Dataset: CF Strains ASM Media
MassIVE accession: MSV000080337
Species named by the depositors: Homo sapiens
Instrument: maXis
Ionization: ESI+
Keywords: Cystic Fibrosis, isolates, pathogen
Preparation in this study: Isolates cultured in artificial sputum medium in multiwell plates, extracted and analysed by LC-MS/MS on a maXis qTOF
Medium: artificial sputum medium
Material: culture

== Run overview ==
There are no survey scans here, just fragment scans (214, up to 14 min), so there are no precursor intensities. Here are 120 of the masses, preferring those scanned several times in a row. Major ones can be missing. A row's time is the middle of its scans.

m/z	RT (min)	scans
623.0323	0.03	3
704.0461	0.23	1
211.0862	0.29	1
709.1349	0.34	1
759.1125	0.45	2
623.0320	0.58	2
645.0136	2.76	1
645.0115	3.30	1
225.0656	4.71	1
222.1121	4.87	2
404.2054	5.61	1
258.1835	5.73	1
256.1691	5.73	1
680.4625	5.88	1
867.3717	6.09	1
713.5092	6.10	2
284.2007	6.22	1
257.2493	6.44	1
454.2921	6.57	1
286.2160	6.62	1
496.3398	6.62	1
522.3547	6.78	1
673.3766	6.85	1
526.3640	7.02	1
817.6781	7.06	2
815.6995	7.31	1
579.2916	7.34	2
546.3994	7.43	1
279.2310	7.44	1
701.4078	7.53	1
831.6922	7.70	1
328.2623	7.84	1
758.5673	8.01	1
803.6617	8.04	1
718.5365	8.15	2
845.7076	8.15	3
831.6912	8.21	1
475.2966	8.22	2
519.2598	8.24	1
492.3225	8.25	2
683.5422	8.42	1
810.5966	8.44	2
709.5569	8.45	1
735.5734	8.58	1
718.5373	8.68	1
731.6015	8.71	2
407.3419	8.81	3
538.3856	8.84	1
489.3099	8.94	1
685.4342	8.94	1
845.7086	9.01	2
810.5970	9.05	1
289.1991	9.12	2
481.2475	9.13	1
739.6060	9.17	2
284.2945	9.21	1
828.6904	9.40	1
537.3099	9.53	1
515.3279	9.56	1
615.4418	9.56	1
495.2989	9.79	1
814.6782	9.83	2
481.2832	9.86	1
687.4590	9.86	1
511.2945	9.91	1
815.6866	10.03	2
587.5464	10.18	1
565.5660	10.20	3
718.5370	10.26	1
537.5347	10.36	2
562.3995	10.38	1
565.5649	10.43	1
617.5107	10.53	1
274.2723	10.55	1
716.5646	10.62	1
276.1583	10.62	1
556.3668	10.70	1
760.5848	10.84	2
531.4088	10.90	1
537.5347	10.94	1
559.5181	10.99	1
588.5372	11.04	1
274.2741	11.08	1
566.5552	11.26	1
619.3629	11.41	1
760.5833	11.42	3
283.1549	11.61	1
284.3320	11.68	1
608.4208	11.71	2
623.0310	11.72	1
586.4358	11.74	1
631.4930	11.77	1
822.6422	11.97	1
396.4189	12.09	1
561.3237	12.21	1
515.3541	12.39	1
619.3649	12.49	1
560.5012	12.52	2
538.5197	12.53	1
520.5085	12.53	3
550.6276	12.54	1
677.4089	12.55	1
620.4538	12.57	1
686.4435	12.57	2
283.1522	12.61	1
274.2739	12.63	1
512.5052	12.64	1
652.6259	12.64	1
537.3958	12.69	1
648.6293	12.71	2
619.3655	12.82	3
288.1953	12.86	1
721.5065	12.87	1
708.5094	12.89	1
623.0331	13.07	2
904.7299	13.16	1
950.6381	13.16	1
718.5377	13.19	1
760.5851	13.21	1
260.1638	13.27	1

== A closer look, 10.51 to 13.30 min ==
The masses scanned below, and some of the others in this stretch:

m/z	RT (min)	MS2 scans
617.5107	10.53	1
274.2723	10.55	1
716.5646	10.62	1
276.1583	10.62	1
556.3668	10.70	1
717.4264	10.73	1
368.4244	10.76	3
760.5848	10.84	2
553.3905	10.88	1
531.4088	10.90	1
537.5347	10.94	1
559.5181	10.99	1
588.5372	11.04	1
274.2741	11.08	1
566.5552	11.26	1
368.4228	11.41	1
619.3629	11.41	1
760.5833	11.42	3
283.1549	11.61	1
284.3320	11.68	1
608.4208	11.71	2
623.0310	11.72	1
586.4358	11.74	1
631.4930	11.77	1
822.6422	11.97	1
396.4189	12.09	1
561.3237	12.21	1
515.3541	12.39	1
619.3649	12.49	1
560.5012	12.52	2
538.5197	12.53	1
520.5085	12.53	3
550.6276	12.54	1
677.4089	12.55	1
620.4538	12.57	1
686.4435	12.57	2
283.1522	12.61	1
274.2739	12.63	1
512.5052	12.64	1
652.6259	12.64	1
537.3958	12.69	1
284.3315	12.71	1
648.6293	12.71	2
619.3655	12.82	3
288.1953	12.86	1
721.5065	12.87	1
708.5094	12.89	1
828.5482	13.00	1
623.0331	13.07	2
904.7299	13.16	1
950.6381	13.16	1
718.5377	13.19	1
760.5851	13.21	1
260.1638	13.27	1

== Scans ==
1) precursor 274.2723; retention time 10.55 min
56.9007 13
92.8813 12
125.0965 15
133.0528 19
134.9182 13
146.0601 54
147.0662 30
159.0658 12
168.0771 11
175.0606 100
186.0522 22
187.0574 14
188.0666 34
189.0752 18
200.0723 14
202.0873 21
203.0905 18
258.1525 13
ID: Tentative composition C16H36NO2+. A better scan would help confirm this. Some main peaks are unassigned, so the spectrum may be mixed.

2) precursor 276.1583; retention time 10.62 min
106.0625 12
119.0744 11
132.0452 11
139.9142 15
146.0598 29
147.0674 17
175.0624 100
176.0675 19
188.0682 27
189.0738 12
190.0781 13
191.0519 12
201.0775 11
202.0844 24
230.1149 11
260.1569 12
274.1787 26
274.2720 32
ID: Tentative composition C16H22NO3+.

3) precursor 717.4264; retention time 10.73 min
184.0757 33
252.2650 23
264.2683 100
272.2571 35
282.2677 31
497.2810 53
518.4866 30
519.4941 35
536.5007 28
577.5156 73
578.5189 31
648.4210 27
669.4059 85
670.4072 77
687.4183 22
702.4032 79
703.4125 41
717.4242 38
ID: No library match. No formula scored well. Precursor loses CH2O to 687.4183.

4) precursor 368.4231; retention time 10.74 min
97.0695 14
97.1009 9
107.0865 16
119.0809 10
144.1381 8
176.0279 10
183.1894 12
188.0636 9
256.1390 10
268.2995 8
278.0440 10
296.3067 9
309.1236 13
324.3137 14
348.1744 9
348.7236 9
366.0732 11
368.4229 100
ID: Tentative composition C25H54N+. A better scan would help confirm this.

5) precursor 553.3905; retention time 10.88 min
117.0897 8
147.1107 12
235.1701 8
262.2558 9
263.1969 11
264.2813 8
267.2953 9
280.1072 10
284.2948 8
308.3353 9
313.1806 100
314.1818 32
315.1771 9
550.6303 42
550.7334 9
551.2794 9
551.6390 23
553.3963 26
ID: Tentatively vitamin e succinate, Cc1c(C)c2c(c(C)c1OC(=O)CCC(=O)O)CCC(C)(CCCC(C)CCCC(C)CCCC(C)C)O2 or a related isomer (C33H54O5, [M+Na]+). A better scan would help confirm this.
Assigned peaks:
313.1806 C20H25O3+
263.1969 C15H28NaO2+
235.1701 C15H23O2+
117.0897 C6H13O2+

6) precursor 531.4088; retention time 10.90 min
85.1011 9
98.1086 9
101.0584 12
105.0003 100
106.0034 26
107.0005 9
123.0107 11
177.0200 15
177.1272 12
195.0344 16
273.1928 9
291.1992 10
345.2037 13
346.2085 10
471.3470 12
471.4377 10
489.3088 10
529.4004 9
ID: Comes out with scan 5, and the two masses fit one molecule, C33H54O5, as [M+Na]+ there and [M+H]+ here. Without that clue: Likely formula C30H58O5S ([M+H]+, ion C30H59O5S+).
Assigned peaks:
471.4377 C29H59O4+ (COS lost)
471.3470 C27H51O4S+ (C3H8O lost)
291.1992 C15H31O3S+
177.1272 C12H17O+
123.0107 C3H7O3S+
105.0003 C3H5O2S+
101.0584 C5H9O2+
85.1011 C6H13+

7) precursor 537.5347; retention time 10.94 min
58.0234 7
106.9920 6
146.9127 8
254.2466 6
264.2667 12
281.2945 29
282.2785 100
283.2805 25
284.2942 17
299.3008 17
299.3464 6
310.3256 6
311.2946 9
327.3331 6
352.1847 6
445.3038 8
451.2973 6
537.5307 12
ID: Tentative composition C34H69N2O2+.
Assigned peaks:
537.5307 C34H69N2O2+ (precursor)
311.2946 C20H39O2+
284.2942 C18H38NO+
282.2785 C18H36NO+
281.2945 C18H37N2+
264.2667 C18H34N+
254.2466 C16H32NO+
Structure candidates for C34H68N2O2 [M+H]+, most likely first:
N-[2-(hexadecanoylamino)ethyl]hexadecanamide, CCCCCCCCCCCCCCCC(=O)NCCNC(=O)CCCCCCCCCCCCCCC, p=29%
2-hexyl-N-[2-(2-hexyldecanoylamino)ethyl]decanamide, CCCCCCCCC(CCCCCC)C(=O)NCCNC(=O)C(CCCCCC)CCCCCCCC, p=3%
not listed, p=68%

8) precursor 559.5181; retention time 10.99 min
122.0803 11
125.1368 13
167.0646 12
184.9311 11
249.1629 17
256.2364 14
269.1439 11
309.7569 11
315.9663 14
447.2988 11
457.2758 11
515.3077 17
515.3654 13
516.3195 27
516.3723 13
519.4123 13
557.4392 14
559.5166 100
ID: Tentative composition C34H68N2NaO2+. This ion alone may not settle the call. Some main peaks are unassigned, so the spectrum may be mixed.

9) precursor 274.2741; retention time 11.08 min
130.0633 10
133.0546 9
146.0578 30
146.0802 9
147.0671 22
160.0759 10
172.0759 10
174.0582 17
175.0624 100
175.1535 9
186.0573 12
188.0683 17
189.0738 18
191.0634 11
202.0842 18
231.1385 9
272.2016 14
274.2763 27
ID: Tentative composition C16H36NO2+. Some main peaks are unassigned, so the spectrum may be mixed.

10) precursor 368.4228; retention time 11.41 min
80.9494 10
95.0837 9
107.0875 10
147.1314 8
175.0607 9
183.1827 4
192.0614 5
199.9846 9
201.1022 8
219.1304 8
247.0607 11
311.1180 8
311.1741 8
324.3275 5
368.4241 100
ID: Tentative composition C25H54N+. A better scan would help confirm this.

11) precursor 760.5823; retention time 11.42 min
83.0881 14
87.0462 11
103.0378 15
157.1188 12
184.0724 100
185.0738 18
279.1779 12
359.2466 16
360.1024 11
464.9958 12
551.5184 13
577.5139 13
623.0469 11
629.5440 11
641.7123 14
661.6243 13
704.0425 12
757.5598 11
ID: Likely the lipid PC 34:1 (C42H82NO8P, [M+H]+).

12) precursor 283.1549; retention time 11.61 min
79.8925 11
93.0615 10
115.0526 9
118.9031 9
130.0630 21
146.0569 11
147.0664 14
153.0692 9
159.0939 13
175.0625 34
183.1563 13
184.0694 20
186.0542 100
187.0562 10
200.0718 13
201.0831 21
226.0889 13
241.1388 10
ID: Tentative composition C15H23O5+. The call may need more than this one scan. Some main peaks are unassigned, so the spectrum may be mixed.

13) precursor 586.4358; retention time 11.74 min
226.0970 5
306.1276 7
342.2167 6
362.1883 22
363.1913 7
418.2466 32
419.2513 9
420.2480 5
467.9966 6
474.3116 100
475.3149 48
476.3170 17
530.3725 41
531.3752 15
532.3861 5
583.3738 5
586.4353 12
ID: Tentative composition C38H56N3O2+. A better scan would help confirm this.
Assigned peaks:
586.4353 C38H56N3O2+ (precursor)
532.3861 C34H50N3O2+ (C4H6 lost)
530.3725 C34H48N3O2+ (C4H8 lost)
474.3116 C30H40N3O2+
418.2466 C26H32N3O2+
362.1883 C22H24N3O2+
342.2167 C20H28N3O2+
306.1276 C23H16N+
226.0970 C13H12N3O+

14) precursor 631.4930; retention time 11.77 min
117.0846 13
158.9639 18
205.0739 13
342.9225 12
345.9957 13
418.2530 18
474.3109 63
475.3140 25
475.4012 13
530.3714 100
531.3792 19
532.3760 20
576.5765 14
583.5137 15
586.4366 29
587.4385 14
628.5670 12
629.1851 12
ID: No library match. No formula scored well. Precursor loses C2H7N to 586.4366.

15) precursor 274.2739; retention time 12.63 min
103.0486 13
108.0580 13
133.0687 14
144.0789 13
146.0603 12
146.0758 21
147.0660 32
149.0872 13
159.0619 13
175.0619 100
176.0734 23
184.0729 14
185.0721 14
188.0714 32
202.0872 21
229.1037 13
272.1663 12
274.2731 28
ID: Tentative composition C16H36NO2+. Some main peaks are unassigned, so the spectrum may be mixed.

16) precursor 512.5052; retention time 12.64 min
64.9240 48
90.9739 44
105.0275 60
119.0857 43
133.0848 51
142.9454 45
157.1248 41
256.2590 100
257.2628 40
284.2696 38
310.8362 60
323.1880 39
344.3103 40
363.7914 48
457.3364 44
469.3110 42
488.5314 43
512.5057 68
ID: Tentative composition C32H66NO3+. A better scan would help confirm this. Some main peaks are unassigned, so the spectrum may be mixed.

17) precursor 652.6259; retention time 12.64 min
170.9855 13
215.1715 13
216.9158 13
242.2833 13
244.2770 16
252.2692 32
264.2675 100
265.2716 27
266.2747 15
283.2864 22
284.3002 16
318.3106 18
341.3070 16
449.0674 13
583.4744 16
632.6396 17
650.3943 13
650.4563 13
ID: Likely the lipid Cer 41:1;O3 (C41H81NO4, [M+H]+). Some main peaks are unassigned, so the spectrum may be mixed.

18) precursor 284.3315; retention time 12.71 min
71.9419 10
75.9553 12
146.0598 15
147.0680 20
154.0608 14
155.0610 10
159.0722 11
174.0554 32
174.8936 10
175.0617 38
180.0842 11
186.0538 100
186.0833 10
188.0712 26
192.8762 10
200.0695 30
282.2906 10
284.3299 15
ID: Tentative composition C19H42N+. Some main peaks are unassigned, so the spectrum may be mixed.

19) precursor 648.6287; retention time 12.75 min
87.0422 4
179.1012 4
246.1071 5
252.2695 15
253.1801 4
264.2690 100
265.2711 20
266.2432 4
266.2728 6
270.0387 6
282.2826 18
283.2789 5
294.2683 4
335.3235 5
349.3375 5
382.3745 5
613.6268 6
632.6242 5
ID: Tentatively the lipid Cer 42:2;O2 (C42H81NO3, [M+H]+). A better scan would help confirm this.
Assigned peaks:
264.2690 C18H34N+
253.1801 C15H25O3+
252.2695 C17H34N+

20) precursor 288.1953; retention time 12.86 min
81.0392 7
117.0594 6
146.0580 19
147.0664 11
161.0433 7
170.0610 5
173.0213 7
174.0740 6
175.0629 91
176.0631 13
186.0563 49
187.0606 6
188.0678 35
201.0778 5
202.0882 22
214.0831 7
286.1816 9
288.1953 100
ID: Composition C18H26NO2+; not identified further. A better scan would help confirm this.

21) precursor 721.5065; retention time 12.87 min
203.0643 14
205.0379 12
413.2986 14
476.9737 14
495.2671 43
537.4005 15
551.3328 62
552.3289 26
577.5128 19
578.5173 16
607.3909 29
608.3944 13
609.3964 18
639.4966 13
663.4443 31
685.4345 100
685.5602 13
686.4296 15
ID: Tentative composition C44H70N2O4P+. This ion alone may not settle the call.
Assigned peaks:
607.3909 C38H56O4P+
577.5128 C39H65N2O+
551.3328 C34H48O4P+
495.2671 C30H40O4P+
205.0379 C6H10N2O4P+

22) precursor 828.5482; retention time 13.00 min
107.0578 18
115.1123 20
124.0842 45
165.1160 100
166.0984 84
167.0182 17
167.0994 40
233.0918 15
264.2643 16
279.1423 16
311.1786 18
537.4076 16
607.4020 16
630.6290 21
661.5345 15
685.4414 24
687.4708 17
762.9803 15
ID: Tentatively the lipid PC 40:8;O (C48H80NO9P, [M+H-H2O]+). A better scan would help confirm this.
Assigned peaks:
661.5345 C41H74O4P+
537.4076 C32H58O4P+
233.0918 C10H18O4P+
115.1123 C7H15O+

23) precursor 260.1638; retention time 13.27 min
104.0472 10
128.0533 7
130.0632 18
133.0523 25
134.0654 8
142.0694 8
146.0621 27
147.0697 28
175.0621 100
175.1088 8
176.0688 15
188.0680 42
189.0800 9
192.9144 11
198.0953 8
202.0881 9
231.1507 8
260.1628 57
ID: Composition C16H22NO2+; not identified further. A better scan would help confirm this.

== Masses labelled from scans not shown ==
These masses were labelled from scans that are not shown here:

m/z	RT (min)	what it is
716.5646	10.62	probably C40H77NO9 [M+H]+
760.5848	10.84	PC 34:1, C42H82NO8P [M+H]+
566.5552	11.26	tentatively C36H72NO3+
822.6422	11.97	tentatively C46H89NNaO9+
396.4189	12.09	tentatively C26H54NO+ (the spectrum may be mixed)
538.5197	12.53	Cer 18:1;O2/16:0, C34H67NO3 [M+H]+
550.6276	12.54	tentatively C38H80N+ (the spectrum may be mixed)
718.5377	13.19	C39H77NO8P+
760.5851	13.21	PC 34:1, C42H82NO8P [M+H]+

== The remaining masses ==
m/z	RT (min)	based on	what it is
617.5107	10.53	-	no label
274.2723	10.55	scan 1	tentatively C16H36NO2+ (the spectrum may be mixed)
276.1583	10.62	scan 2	tentatively C16H22NO3+
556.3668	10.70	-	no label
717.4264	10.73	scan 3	no label
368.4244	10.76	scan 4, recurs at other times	tentatively C25H54N+ (perhaps background, or a peak's tail)
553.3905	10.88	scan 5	tentatively vitamin e succinate or an isomer, C33H54O5 [M+Na]+
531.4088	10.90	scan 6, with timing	probably C30H58O5S [M+H]+, though it may just be [M+H]+ of the molecule that gives 553.3905 (tentatively vitamin e succinate or an isomer)
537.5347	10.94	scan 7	tentatively C34H69N2O2+
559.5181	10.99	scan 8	tentatively C34H68N2NaO2+ (the spectrum may be mixed)
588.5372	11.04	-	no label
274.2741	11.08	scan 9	tentatively C16H36NO2+ (the spectrum may be mixed)
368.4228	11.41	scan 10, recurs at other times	tentatively C25H54N+ (perhaps background, or a peak's tail)
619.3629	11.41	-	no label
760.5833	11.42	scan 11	likely PC 34:1, C42H82NO8P [M+H]+
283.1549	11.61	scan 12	tentatively C15H23O5+ (the spectrum may be mixed)
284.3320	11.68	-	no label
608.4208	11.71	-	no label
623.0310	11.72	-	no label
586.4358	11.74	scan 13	tentatively C38H56N3O2+
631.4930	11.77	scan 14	no label
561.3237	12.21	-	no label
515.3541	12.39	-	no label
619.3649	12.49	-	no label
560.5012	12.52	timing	probably [M+Na]+ of the molecule that gives 538.5197 (Cer 18:1;O2/16:0)
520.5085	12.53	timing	probably [M+H-H2O]+ of the molecule that gives 538.5197 (Cer 18:1;O2/16:0)
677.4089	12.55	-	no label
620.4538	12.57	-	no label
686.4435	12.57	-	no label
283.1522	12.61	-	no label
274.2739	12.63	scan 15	tentatively C16H36NO2+ (the spectrum may be mixed)
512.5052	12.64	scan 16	tentatively C32H66NO3+ (the spectrum may be mixed)
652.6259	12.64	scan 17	likely Cer 41:1;O3, C41H81NO4 [M+H]+ (the spectrum may be mixed)
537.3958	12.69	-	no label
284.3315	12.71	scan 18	tentatively C19H42N+ (the spectrum may be mixed)
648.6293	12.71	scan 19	tentatively Cer 42:2;O2, C42H81NO3 [M+H]+
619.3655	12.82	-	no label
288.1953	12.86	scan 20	probably C18H26NO2+
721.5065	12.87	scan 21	tentatively C44H70N2O4P+
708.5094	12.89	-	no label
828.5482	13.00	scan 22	tentatively PC 40:8;O, C48H80NO9P [M+H-H2O]+
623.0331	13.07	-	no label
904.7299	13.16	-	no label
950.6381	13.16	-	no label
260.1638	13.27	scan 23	probably C16H22NO2+

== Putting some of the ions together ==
- At 12.53 min, 3 masses probably come from one molecule, Cer 18:1;O2/16:0 (C34H67NO3): 538.5197 [M+H]+, 560.5012 [M+Na]+ and 520.5085 [M+H-H2O]+.